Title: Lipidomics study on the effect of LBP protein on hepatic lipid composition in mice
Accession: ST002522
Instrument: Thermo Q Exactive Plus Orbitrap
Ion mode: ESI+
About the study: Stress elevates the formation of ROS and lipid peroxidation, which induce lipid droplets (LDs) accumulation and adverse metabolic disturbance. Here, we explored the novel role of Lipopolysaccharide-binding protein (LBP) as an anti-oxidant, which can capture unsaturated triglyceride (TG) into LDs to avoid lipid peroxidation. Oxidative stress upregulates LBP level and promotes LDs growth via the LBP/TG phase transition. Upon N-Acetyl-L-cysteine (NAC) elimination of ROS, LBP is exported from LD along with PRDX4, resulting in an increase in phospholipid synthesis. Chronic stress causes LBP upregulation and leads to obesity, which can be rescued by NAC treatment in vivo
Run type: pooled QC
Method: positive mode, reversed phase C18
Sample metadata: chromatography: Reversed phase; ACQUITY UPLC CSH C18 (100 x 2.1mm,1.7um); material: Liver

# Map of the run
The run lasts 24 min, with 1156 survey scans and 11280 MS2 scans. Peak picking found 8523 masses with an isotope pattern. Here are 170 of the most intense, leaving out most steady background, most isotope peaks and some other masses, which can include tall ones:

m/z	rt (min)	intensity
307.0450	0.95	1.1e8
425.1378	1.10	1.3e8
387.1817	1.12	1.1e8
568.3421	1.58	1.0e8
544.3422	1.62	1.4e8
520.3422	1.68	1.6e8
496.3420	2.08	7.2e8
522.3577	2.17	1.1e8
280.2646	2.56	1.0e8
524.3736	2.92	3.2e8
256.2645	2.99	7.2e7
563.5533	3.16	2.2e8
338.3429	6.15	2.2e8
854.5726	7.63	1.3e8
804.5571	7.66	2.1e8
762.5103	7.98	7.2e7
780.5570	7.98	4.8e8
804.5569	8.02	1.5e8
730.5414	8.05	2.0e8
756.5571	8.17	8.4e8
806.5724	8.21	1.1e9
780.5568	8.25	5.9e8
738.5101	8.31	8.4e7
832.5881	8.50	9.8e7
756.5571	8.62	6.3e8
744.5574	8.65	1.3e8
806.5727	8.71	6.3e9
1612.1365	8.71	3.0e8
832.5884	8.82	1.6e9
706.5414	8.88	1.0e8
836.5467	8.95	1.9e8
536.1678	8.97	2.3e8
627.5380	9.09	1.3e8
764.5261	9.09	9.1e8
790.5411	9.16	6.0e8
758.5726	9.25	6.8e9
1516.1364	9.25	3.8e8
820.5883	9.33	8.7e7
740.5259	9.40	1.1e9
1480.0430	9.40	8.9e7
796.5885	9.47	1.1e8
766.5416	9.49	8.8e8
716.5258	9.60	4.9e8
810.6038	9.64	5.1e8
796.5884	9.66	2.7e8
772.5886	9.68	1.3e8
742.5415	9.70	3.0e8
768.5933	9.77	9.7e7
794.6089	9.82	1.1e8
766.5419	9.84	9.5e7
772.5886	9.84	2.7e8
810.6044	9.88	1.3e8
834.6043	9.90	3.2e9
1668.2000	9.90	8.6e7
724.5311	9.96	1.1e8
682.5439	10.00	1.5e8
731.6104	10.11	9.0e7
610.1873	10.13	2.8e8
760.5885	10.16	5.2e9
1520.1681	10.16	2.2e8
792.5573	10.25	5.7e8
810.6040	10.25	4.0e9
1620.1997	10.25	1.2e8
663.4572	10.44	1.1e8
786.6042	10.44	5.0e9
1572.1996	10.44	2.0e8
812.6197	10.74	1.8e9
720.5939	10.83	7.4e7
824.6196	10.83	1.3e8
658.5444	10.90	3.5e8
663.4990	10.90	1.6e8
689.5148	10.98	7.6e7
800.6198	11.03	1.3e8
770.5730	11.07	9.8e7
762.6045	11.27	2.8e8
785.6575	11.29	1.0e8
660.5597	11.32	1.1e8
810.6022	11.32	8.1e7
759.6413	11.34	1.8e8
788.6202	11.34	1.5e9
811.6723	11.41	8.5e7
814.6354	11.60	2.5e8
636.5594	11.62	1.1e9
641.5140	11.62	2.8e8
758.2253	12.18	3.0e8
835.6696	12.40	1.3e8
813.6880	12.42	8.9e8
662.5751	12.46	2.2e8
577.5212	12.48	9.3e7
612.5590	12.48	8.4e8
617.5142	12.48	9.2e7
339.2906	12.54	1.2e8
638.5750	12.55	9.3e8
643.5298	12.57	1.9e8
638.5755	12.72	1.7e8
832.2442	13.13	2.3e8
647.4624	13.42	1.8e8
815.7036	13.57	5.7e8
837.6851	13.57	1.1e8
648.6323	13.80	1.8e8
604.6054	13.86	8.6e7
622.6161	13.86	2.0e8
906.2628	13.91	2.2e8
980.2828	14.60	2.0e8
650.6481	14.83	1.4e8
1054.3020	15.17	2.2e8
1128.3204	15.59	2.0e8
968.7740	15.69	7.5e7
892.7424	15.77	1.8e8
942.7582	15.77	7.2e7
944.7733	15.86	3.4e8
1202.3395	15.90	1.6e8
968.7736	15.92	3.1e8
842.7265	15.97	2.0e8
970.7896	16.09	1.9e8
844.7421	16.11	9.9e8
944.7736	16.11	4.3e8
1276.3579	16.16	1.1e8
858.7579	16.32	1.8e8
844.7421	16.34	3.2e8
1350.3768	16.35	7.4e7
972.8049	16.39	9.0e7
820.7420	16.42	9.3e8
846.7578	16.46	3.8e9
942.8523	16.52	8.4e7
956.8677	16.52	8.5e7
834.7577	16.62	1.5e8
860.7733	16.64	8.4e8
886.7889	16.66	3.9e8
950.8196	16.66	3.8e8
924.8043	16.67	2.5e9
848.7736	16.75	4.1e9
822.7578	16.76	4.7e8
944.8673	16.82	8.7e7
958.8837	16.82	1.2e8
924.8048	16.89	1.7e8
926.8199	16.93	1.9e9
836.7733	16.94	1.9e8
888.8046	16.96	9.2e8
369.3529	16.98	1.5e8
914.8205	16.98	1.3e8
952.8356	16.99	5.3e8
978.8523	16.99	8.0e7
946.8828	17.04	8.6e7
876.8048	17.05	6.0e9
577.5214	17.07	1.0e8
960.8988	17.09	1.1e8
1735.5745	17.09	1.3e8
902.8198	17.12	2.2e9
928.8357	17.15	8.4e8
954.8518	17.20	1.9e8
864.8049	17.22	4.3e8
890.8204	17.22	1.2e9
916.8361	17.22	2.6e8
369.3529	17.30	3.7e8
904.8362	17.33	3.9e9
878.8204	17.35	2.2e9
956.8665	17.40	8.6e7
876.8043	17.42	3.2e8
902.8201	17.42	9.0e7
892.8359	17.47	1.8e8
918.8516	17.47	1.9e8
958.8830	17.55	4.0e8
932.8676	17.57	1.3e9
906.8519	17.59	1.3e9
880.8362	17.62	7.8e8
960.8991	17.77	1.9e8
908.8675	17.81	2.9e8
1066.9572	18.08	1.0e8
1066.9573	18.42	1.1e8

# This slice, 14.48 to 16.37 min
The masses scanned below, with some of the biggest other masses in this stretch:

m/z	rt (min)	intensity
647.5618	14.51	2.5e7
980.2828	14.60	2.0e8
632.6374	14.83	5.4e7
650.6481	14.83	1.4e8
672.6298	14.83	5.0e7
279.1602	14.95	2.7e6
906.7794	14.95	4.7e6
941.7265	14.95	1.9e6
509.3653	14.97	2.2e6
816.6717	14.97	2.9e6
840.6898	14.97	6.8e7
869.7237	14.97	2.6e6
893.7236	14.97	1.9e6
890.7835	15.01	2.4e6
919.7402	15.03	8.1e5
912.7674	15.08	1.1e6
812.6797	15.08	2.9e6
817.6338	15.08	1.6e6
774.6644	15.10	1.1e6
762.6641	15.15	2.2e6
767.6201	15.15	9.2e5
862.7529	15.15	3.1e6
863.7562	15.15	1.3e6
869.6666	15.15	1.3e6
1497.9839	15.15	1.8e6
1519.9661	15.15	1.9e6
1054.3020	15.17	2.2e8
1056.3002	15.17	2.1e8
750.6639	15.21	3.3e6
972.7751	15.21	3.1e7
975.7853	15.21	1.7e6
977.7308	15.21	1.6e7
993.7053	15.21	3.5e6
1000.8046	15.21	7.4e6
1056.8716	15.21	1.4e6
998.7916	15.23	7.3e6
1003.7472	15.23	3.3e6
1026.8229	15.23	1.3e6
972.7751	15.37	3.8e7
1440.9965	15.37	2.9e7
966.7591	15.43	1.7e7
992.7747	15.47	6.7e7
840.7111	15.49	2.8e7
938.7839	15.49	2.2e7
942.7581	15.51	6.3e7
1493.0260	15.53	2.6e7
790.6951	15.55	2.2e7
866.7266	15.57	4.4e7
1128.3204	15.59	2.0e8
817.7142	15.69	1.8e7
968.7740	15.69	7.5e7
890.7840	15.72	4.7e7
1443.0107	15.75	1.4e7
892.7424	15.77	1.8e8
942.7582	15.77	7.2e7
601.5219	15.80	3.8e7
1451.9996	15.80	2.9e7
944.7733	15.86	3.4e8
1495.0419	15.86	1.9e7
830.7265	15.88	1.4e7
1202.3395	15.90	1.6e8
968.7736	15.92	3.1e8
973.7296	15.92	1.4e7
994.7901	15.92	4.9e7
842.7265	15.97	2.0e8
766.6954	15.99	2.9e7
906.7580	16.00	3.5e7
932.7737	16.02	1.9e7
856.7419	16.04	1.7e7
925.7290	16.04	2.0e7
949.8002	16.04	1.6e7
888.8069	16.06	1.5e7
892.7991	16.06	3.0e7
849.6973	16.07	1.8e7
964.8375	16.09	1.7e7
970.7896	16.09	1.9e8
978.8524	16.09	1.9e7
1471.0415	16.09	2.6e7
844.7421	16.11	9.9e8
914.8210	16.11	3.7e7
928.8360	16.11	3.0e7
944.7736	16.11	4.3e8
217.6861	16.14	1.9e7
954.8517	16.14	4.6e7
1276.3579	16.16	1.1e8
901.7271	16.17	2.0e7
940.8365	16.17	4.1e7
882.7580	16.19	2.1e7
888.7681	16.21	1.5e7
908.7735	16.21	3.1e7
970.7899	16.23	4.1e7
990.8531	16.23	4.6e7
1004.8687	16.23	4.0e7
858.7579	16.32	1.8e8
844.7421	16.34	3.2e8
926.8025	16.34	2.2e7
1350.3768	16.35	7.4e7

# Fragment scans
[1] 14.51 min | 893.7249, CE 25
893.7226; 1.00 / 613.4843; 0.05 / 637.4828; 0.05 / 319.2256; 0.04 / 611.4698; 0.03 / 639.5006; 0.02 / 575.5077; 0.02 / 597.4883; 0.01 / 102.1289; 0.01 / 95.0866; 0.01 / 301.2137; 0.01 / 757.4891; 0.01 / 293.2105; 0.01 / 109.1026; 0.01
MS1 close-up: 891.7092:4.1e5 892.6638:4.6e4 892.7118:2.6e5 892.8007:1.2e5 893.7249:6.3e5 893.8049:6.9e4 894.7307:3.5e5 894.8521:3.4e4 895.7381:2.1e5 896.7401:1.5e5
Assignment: Best ion formula, uncertain: C55H98NaO7+.
Assigned peaks: m/z 893.7226 C55H98NaO7+ (precursor); m/z 639.5006 C39H68NaO5+; m/z 613.4843 C37H66NaO5+; m/z 597.4883 C37H66NaO4+; m/z 293.2105 C16H30NaO3+; m/z 109.1026 C8H13+; m/z 95.0866 C7H11+

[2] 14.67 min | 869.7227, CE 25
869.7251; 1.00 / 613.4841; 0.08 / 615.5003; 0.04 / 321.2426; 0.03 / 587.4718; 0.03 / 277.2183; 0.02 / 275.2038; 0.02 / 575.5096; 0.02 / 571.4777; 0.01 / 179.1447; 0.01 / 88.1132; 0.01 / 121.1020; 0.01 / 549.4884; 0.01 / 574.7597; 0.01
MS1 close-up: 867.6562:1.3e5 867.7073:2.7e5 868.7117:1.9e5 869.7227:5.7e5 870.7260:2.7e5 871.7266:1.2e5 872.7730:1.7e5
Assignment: Best ion formula, uncertain: C53H98NaO7+.
Assigned peaks: m/z 869.7251 C53H98NaO7+ (precursor); m/z 615.5003 C37H68NaO5+; m/z 613.4841 C37H66NaO5+; m/z 575.5096 C37H67O4+; m/z 571.4777 C37H63O4+; m/z 549.4884 C33H66NaO4+; m/z 321.2426 C18H34NaO3+; m/z 277.2183 C18H29O2+; m/z 275.2038 C18H27O2+; m/z 179.1447 C12H19O+

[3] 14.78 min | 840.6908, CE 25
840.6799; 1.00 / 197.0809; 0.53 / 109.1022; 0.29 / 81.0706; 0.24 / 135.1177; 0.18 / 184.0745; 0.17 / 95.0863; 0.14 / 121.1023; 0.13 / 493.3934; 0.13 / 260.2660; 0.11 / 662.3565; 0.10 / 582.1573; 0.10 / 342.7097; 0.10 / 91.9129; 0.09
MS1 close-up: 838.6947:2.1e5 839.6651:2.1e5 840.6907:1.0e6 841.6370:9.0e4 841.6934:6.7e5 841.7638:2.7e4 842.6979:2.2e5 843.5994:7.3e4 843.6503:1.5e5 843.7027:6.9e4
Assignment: Low-mass fragments fit 135.1177 C10H15+, 109.1022 C8H13+, 95.0863 C7H11+, 81.0706 C6H9+. No confident formula. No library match.

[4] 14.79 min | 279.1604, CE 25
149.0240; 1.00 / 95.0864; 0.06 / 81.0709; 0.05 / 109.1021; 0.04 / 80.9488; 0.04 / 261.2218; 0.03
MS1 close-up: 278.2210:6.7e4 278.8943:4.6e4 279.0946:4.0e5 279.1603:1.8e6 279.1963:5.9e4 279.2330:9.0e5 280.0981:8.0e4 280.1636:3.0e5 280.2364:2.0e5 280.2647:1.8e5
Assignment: Likely formula C16H22O4 ([M+H]+, ion C16H23O4+). Estimated probability 0.97. Likely class: Benzene and substituted derivatives.
Assigned peaks: m/z 149.0240 C8H5O3+; m/z 95.0864 C7H11+; m/z 81.0709 C6H9+

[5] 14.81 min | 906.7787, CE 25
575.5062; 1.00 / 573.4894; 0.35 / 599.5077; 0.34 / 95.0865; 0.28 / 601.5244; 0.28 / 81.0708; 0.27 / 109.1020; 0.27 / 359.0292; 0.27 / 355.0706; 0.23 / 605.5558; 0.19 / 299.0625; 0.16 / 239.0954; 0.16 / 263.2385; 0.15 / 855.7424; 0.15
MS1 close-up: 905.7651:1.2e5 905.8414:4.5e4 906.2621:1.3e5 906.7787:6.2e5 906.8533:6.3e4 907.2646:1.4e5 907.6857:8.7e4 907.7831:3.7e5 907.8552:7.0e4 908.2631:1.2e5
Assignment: Likely formula C55H100O8 ([M+NH4]+, ion C55H104NO8+). Estimated probability 0.71.
Assigned peaks: m/z 605.5558 C39H73O4+; m/z 601.5244 C39H69O4+; m/z 575.5062 C37H67O4+; m/z 263.2385 C18H31O+; m/z 239.0954 C15H13NO2+•; m/z 109.1020 C8H13+; m/z 95.0865 C7H11+; m/z 81.0708 C6H9+

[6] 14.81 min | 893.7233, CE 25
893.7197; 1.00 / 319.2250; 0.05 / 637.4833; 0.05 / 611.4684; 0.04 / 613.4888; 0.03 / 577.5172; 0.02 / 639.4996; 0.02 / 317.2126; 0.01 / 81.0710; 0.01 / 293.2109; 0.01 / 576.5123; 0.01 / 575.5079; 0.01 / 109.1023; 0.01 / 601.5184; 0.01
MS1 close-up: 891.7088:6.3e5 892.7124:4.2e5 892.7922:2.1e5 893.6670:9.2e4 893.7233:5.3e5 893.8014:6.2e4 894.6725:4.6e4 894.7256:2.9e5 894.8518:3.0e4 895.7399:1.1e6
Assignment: Low-mass fragments fit 109.1023 C8H13+, 81.0710 C6H9+. No confident formula. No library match.

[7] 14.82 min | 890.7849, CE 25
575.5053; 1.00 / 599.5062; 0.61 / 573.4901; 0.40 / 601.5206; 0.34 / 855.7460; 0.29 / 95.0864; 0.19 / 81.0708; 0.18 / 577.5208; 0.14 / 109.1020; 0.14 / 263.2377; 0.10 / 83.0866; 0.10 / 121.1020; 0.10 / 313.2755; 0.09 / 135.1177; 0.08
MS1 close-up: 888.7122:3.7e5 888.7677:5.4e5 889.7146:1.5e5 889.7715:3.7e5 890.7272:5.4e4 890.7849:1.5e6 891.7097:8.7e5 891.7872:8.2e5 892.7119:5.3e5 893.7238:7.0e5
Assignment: The ion is C55H104NO7+.

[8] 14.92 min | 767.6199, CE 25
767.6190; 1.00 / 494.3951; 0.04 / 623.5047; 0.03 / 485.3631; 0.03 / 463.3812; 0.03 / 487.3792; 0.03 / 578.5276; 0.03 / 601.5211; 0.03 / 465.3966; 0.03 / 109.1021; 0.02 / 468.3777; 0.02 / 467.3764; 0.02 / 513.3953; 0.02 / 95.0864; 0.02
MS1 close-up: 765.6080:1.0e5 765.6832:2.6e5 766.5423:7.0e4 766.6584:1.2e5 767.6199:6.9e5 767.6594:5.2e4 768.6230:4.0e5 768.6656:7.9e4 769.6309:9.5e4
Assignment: Best ion formula, uncertain: C47H84NaO6+. A better scan would help confirm this. Estimated probability 0.85.
Assigned peaks: m/z 767.6190 C47H84NaO6+ (precursor); m/z 623.5047 C39H68NaO4+; m/z 601.5211 C37H70NaO4+; m/z 513.3953 C31H54NaO4+; m/z 487.3792 C29H52NaO4+; m/z 485.3631 C29H50NaO4+; m/z 109.1021 C8H13+; m/z 95.0864 C7H11+

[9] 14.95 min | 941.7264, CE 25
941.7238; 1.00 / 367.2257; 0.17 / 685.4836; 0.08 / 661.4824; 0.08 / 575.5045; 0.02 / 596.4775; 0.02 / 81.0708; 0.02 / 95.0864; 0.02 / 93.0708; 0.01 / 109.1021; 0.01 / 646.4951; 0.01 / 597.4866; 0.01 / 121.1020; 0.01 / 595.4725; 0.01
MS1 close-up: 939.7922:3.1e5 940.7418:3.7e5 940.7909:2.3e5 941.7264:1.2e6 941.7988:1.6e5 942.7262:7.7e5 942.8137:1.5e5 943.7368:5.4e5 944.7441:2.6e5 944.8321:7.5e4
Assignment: Low-mass fragments fit 109.1021 C8H13+, 95.0864 C7H11+, 93.0708 C7H9+, 81.0708 C6H9+. No confident formula. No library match.

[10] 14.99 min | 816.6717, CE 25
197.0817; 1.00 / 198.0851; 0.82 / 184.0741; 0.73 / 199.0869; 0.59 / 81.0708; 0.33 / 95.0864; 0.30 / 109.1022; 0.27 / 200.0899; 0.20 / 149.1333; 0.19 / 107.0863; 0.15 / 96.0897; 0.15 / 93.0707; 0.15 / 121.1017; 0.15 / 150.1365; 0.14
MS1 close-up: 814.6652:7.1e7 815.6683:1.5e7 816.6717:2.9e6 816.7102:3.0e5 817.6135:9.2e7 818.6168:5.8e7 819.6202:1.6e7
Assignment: Low-mass fragments fit 149.1333 C11H17+, 109.1022 C8H13+, 107.0863 C8H11+, 95.0864 C7H11+, 93.0707 C7H9+, 81.0708 C6H9+. No confident formula. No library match.

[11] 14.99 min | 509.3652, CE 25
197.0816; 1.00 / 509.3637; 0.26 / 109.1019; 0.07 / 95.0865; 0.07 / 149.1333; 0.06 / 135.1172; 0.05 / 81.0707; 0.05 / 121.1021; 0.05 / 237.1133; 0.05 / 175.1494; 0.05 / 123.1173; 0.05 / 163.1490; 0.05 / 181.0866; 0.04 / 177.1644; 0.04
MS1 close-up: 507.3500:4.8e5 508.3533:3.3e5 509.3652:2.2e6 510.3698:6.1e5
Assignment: Best ion formula, uncertain: C33H49O4+. Estimated probability 0.59.
Assigned peaks: m/z 509.3637 C33H49O4+ (precursor); m/z 237.1133 C13H17O4+; m/z 197.0816 C10H13O4+; m/z 181.0866 C10H13O3+; m/z 175.1494 C13H19+; m/z 163.1490 C12H19+; m/z 149.1333 C11H17+; m/z 135.1172 C10H15+; m/z 123.1173 C9H15+; m/z 109.1019 C8H13+; m/z 95.0865 C7H11+; m/z 81.0707 C6H9+

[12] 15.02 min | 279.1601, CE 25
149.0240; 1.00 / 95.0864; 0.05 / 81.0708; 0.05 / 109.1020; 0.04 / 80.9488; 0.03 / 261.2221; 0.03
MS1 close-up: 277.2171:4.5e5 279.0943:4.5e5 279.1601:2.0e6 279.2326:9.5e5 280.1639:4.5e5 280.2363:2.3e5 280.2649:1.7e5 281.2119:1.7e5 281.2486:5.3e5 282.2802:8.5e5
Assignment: Likely formula C16H22O4 ([M+H]+, ion C16H23O4+). Estimated probability 0.97. Likely class: Benzene and substituted derivatives.
Assigned peaks: m/z 149.0240 C8H5O3+; m/z 95.0864 C7H11+; m/z 81.0708 C6H9+

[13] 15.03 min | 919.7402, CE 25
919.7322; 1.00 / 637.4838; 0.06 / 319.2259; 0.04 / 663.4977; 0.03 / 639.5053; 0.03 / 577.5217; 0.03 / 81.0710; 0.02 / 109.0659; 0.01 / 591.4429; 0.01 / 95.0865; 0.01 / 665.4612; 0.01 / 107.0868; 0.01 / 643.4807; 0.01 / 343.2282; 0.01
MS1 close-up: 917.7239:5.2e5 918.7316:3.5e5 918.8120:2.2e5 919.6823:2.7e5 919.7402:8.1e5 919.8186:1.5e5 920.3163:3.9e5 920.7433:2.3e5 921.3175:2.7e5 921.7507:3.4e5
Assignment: Low-mass fragments fit 109.0659 C7H9O+, 107.0868 C8H11+, 95.0865 C7H11+, 81.0710 C6H9+. No confident formula. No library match.

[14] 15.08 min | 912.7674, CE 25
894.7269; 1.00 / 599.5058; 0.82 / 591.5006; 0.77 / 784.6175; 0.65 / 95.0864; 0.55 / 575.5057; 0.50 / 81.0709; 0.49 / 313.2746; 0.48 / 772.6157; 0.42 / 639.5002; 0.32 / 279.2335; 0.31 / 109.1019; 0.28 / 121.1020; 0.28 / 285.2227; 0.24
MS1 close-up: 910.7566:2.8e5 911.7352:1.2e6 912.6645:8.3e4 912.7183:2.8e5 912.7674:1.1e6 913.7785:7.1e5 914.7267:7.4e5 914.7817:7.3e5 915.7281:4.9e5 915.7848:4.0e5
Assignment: The ion is C55H103NNaO7+. This ion alone may not settle the call. Estimated probability 0.93.
Assigned peaks: m/z 772.6157 C45H83NNaO7+; m/z 639.5002 C39H68NaO5+; m/z 599.5058 C37H68NaO4+; m/z 591.5006 C35H68NaO5+; m/z 575.5057 C35H68NaO4+; m/z 285.2227 C20H29O+; m/z 279.2335 C18H31O2+; m/z 109.1019 C8H13+; m/z 95.0864 C7H11+; m/z 81.0709 C6H9+

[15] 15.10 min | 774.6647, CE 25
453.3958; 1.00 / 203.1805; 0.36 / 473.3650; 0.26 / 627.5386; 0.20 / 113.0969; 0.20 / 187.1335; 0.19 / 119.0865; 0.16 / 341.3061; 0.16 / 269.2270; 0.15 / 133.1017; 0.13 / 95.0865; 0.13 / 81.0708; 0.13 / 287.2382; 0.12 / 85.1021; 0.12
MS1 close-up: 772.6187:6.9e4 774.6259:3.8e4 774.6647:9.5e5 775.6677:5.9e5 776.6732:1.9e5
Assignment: Level 3: TG 45:4 | C48H84O6 | [M+NH4]+.
Assigned peaks: m/z 627.5386 C41H71O4+; m/z 473.3650 C30H49O4+; m/z 453.3958 C28H53O4+; m/z 287.2382 C20H31O+; m/z 203.1805 C15H23+; m/z 187.1335 C10H19O3+; m/z 133.1017 C10H13+; m/z 119.0865 C9H11+; m/z 113.0969 C7H13O+; m/z 95.0865 C7H11+; m/z 85.1021 C6H13+; m/z 81.0708 C6H9+

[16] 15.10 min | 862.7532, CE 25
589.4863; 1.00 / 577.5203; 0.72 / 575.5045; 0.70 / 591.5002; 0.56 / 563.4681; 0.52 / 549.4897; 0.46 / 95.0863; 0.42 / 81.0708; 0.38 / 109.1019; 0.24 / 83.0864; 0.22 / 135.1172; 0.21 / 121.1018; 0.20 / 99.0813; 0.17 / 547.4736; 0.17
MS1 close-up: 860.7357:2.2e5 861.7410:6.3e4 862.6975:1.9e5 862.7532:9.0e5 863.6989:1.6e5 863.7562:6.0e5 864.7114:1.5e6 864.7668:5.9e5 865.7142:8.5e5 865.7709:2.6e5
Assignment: Best ion formula, uncertain: C53H100NO7+.

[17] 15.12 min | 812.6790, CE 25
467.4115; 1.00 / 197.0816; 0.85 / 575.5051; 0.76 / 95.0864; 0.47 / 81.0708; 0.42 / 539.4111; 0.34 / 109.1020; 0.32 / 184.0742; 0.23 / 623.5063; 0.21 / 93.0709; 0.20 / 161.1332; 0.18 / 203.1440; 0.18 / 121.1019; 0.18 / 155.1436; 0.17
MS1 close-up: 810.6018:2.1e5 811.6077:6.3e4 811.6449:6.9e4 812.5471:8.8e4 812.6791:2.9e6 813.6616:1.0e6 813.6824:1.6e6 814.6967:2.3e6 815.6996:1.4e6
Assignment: [M+NH4]+ of TG 48:6, C51H86O6 (rule-based lipid annotation). Sum composition; the individual chains are not resolved.
Assigned peaks: m/z 623.5063 C41H67O4+; m/z 467.4115 C29H55O4+; m/z 203.1440 C14H19O+; m/z 197.0816 C10H13O4+; m/z 161.1332 C12H17+; m/z 155.1436 C10H19O+; m/z 109.1020 C8H13+; m/z 95.0864 C7H11+; m/z 93.0709 C7H9+; m/z 81.0708 C6H9+

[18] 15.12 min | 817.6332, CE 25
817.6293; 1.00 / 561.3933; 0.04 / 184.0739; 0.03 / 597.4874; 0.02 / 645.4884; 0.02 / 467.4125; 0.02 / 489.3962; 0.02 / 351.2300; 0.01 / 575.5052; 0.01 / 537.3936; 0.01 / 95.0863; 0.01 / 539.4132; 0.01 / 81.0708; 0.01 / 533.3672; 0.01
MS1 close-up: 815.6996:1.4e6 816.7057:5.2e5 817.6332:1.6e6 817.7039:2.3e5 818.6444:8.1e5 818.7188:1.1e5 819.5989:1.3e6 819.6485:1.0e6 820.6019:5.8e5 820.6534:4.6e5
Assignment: Comes out with scan 17, and together they fit one molecule, C51H86O6, as [M+NH4]+ there and [M+Na]+ here. Going by this scan only: Low-mass fragments fit 95.0863 C7H11+, 81.0708 C6H9+. No confident formula. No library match.

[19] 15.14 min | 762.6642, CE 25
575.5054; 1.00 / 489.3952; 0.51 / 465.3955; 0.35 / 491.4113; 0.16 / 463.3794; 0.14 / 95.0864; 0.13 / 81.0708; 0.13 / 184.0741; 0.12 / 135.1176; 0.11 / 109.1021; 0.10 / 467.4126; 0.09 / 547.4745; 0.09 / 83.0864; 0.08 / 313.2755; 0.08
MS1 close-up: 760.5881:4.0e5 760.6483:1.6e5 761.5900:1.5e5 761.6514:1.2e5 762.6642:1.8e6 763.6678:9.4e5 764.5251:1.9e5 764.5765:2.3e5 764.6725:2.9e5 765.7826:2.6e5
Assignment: Level 3: TG 44:3 | C47H84O6 | [M+NH4]+. Only the total of carbons and double bonds is known.
Assigned peaks: m/z 547.4745 C35H63O4+; m/z 467.4126 C29H55O4+; m/z 313.2755 C19H37O3+; m/z 135.1176 C10H15+; m/z 109.1021 C8H13+; m/z 95.0864 C7H11+; m/z 83.0864 C6H11+; m/z 81.0708 C6H9+

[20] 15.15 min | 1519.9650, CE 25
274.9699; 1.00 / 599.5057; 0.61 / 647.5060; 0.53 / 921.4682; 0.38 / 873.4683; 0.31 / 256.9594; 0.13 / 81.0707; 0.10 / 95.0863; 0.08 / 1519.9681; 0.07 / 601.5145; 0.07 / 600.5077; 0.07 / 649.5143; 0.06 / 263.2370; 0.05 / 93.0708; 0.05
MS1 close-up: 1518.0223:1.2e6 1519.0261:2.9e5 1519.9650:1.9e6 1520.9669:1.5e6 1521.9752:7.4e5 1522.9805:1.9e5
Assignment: Likely the lipid CL 76:12 (C85H142O17P2, [M+Na]+). Some main peaks are unassigned, so the spectrum may be mixed.

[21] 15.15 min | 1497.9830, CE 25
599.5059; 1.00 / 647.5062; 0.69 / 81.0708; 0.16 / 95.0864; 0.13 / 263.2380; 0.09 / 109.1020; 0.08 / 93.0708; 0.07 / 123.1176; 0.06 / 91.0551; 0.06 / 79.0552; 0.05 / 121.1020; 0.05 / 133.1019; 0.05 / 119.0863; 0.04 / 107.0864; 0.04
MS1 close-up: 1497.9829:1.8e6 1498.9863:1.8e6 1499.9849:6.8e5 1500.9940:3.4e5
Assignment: Appears at about the same time as scan 20, and the two masses fit one molecule, C85H142O17P2, as [M+Na]+ there and [M+H]+ here. That would make the ion C85H143O17P2+.

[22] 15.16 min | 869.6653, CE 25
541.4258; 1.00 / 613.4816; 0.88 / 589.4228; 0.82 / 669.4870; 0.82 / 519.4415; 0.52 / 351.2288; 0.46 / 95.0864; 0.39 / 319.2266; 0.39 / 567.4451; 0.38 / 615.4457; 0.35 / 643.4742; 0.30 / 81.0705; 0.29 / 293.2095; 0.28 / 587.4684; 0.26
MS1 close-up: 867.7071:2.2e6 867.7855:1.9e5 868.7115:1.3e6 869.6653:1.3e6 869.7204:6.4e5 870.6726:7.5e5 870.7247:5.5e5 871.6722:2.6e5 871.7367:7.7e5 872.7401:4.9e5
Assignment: Best ion formula, uncertain: C55H90NaO6+.
Assigned peaks: m/z 643.4742 C41H64NaO4+; m/z 587.4684 C35H64NaO5+; m/z 541.4258 C33H58NaO4+; m/z 519.4415 C31H60NaO4+; m/z 319.2266 C18H32NaO3+; m/z 95.0864 C7H11+; m/z 81.0705 C6H9+

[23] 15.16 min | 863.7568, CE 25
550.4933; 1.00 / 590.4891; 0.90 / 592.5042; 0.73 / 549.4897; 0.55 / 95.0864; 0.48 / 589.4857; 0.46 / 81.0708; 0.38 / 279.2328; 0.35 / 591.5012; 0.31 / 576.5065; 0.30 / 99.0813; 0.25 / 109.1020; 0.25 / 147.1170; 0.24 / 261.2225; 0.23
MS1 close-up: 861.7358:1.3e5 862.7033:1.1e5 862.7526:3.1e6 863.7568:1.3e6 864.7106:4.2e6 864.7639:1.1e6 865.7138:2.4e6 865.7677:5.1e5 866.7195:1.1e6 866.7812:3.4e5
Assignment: The ion is C53H100NO7+. What was isolated is the M+1 isotope of that ion.

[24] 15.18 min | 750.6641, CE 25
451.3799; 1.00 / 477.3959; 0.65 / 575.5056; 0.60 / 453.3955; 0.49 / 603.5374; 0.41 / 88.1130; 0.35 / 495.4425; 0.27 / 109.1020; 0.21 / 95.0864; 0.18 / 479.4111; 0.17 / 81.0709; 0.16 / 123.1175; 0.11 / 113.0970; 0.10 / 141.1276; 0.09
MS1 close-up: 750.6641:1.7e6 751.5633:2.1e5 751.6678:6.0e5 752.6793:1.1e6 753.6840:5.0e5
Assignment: The ion is C46H88NO6+.

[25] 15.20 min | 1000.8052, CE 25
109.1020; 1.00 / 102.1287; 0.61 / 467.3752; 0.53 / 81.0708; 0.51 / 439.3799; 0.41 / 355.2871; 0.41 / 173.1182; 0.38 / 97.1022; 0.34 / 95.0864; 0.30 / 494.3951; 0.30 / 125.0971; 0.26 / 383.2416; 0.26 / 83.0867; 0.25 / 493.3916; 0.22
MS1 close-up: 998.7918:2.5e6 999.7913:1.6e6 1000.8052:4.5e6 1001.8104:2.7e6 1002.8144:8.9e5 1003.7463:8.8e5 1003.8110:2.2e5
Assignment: Low-mass fragments fit 125.0971 C8H13O+, 109.1020 C8H13+, 102.1287 C6H16N+, 97.1022 C7H13+, 95.0864 C7H11+, 83.0867 C6H11+, 81.0708 C6H9+. No confident formula. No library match.

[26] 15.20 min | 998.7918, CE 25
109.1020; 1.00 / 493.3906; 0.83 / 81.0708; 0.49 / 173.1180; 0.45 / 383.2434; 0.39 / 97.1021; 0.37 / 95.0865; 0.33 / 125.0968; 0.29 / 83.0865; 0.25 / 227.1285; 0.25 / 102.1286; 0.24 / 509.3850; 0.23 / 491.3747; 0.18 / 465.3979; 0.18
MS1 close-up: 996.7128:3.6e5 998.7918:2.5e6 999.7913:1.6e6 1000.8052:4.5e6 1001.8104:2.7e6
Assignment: Low-mass fragments fit 109.1020 C8H13+, 102.1286 C6H16N+, 97.1021 C7H13+, 95.0865 C7H11+, 83.0865 C6H11+, 81.0708 C6H9+. No confident formula. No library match.

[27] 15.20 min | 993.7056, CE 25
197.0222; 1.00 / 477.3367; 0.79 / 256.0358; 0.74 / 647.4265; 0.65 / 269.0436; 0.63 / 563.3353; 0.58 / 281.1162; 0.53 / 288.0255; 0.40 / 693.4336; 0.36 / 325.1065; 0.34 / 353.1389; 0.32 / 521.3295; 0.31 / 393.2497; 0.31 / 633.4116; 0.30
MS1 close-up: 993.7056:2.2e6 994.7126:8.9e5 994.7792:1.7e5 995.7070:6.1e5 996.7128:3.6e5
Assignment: No confident formula. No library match.

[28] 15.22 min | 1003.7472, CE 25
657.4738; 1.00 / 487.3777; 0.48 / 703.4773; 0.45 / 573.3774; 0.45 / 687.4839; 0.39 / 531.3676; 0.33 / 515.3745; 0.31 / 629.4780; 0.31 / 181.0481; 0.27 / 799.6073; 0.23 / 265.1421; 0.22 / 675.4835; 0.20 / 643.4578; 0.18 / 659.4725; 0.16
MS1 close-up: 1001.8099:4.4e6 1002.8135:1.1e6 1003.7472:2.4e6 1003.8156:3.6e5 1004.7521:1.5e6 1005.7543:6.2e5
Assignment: No confident formula. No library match.

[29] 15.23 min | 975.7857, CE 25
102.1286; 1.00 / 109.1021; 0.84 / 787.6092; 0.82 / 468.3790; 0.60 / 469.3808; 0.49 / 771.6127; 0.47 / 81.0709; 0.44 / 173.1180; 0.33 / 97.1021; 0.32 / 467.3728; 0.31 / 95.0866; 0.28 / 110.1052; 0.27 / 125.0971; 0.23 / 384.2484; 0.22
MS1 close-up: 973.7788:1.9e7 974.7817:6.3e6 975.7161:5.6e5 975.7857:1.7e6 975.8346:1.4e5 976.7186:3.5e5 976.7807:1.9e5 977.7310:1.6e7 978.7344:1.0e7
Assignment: Low-mass fragments fit 125.0971 C8H13O+, 109.1021 C8H13+, 102.1286 C6H16N+, 97.1021 C7H13+, 95.0866 C7H11+, 81.0709 C6H9+. No confident formula. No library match.

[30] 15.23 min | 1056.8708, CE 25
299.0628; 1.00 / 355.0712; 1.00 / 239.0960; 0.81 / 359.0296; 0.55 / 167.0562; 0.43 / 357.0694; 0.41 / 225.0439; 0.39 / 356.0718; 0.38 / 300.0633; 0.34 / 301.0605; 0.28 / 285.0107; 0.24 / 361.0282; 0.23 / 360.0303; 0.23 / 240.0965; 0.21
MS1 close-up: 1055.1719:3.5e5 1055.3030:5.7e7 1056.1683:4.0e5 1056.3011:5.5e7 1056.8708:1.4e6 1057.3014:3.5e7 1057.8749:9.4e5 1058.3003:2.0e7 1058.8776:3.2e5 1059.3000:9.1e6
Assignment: Likely siloxane background ion. Estimated probability 0.95. The spectrum may be mixed.

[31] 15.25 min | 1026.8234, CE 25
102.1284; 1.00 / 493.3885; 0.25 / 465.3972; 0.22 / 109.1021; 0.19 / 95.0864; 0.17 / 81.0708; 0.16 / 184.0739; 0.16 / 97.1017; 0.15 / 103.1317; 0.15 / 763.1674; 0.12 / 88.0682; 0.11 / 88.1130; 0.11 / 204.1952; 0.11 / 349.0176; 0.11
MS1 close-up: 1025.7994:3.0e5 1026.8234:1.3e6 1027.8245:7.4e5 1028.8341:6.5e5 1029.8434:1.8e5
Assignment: Low-mass fragments fit 109.1021 C8H13+, 102.1284 C6H16N+, 97.1017 C7H13+, 95.0864 C7H11+, 88.1130 C5H14N+, 81.0708 C6H9+. No confident formula. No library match.

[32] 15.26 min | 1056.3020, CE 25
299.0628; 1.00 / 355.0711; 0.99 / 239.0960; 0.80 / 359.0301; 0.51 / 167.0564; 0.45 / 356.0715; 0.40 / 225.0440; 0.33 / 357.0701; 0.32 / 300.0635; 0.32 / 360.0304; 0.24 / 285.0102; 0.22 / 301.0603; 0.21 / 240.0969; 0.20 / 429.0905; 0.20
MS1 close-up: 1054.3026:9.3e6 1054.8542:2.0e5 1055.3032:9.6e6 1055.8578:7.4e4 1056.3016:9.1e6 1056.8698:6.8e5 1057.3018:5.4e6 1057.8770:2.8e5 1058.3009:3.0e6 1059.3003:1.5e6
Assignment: Likely siloxane background ion. Estimated probability 0.95.

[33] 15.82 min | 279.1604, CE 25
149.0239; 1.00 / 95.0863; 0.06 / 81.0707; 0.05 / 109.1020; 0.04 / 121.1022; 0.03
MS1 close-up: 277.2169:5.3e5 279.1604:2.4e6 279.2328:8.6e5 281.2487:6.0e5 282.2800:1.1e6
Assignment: Likely formula C16H22O4 ([M+H]+, ion C16H23O4+). Estimated probability 0.97. Likely class: Benzene and substituted derivatives.
Assigned peaks: m/z 149.0239 C8H5O3+; m/z 109.1020 C8H13+; m/z 95.0863 C7H11+; m/z 81.0707 C6H9+

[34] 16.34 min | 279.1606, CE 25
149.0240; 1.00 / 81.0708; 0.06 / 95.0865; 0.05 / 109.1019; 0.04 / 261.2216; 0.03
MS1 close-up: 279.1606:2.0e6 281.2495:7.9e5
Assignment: Likely formula C16H22O4 ([M+H]+, ion C16H23O4+). Estimated probability 0.97. Likely class: Benzene and substituted derivatives.
Assigned peaks: m/z 149.0240 C8H5O3+; m/z 95.0865 C7H11+; m/z 81.0708 C6H9+

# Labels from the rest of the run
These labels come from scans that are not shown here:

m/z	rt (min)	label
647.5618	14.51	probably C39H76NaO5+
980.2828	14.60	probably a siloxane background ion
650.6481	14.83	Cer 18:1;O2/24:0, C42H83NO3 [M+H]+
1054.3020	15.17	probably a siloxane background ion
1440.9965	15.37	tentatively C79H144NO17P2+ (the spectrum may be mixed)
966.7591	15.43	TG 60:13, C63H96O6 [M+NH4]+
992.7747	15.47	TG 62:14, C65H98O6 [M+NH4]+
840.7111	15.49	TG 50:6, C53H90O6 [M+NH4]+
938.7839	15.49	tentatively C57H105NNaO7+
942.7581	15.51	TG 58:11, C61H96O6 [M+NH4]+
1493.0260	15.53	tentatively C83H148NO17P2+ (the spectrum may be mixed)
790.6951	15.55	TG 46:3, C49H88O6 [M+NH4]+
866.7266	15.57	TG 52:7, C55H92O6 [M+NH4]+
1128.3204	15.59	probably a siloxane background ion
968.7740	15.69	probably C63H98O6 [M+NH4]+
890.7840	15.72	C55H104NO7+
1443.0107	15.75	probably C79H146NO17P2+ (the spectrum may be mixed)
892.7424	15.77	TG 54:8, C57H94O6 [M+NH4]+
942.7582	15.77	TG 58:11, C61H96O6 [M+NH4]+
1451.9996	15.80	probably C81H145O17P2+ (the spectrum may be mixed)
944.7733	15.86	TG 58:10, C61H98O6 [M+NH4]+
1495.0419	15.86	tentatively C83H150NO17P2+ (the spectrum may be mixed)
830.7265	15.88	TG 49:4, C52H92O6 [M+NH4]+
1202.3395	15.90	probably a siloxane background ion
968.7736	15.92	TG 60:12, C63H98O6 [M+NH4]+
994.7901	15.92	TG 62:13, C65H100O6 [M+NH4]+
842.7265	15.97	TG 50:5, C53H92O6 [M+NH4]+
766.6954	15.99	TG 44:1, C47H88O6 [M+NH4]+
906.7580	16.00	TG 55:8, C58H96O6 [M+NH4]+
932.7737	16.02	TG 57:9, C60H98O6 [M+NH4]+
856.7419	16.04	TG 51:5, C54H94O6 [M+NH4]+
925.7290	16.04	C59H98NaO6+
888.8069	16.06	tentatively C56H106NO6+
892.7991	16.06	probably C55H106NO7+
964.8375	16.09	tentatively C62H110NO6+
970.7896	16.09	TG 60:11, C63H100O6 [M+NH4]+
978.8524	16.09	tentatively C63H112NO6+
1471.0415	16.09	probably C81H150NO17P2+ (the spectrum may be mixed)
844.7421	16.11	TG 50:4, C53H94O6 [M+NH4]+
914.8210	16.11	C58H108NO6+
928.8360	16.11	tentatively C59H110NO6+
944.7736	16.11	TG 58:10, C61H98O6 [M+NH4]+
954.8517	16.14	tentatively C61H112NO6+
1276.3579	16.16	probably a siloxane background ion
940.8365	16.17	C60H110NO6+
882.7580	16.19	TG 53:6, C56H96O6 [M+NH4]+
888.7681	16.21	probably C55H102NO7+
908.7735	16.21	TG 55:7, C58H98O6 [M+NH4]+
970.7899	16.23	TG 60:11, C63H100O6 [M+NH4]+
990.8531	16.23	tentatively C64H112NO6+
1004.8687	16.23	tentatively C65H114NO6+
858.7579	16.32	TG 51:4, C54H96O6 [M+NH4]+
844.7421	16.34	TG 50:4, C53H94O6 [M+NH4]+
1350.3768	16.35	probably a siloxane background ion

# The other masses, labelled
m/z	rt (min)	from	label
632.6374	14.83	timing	probably [M+H-H2O]+ of the molecule that gives 650.6481 (Cer 18:1;O2/24:0)
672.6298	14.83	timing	probably [M+Na]+ of the molecule that gives 650.6481 (Cer 18:1;O2/24:0)
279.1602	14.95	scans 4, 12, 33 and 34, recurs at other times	probably C16H22O4 [M+H]+ (perhaps background, or a peak's tail)
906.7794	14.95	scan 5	probably C55H100O8 [M+NH4]+
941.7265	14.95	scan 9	not assigned
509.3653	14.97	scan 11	tentatively C33H49O4+
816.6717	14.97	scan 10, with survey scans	probably an isotope peak of 812.6589
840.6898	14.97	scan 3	not assigned
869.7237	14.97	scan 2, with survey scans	probably an isotope peak of 868.7214, and not the ion that its scan alone suggests
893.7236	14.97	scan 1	tentatively C55H98NaO7+
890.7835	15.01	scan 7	probably C55H104NO7+
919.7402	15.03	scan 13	not assigned
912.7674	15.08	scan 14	probably C55H103NNaO7+
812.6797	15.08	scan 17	TG 48:6, C51H86O6 [M+NH4]+
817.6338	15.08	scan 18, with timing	probably [M+Na]+ of the molecule that gives 812.6797 (TG 48:6)
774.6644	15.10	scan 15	TG 45:4, C48H84O6 [M+NH4]+
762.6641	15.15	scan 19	TG 44:3, C47H84O6 [M+NH4]+
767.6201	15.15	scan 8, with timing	probably [M+Na]+ of the molecule that gives 762.6641 (TG 44:3)
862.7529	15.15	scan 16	tentatively C53H100NO7+
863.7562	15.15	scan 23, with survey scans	probably an isotope peak of 862.7529
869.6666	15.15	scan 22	tentatively C55H90NaO6+
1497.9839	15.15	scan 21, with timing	probably [M+H]+ of the molecule that gives 1519.9661 (likely CL 76:12)
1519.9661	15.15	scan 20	likely CL 76:12, C85H142O17P2 [M+Na]+ (the spectrum may be mixed)
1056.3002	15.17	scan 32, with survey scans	probably an isotope peak of 1054.3020
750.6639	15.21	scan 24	probably C46H88NO6+
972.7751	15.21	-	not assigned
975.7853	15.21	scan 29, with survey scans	probably an isotope peak of 972.7751
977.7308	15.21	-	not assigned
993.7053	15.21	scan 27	not assigned
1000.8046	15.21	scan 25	not assigned
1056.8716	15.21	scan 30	probably a siloxane background ion
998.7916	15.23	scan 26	not assigned
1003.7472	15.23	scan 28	not assigned
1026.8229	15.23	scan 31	not assigned
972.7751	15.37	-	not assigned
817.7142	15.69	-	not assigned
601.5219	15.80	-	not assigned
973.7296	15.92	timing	probably [M+Na]+ of the molecule that gives 968.7736 (TG 60:12)
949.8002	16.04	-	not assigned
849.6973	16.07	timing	probably [M+Na]+ of the molecule that gives 844.7421 (TG 50:4)
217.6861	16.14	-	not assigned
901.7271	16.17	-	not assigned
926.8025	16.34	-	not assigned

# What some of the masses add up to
- At 14.83 min, 3 masses probably come from one molecule, Cer 18:1;O2/24:0 (C42H83NO3): 650.6481 [M+H]+, 672.6298 [M+Na]+ and 632.6374 [M+H-H2O]+.
- At 15.08 min, 2 masses probably come from one molecule, TG 48:6 (C51H86O6): 812.6797 [M+NH4]+ and 817.6338 [M+Na]+.
- At 15.15 min, 2 masses probably come from one molecule, TG 44:3 (C47H84O6): 762.6641 [M+NH4]+ and 767.6201 [M+Na]+.
- At 15.15 min, 2 masses probably come from one molecule, likely CL 76:12 (C85H142O17P2): 1519.9661 [M+Na]+ and 1497.9839 [M+H]+.
- At 15.92 min, 2 masses probably come from one molecule, TG 60:12 (C63H98O6): 968.7736 [M+NH4]+ and 973.7296 [M+Na]+.
- At 16.11 min, 2 masses probably come from one molecule, TG 50:4 (C53H94O6): 844.7421 [M+NH4]+ and 849.6973 [M+Na]+.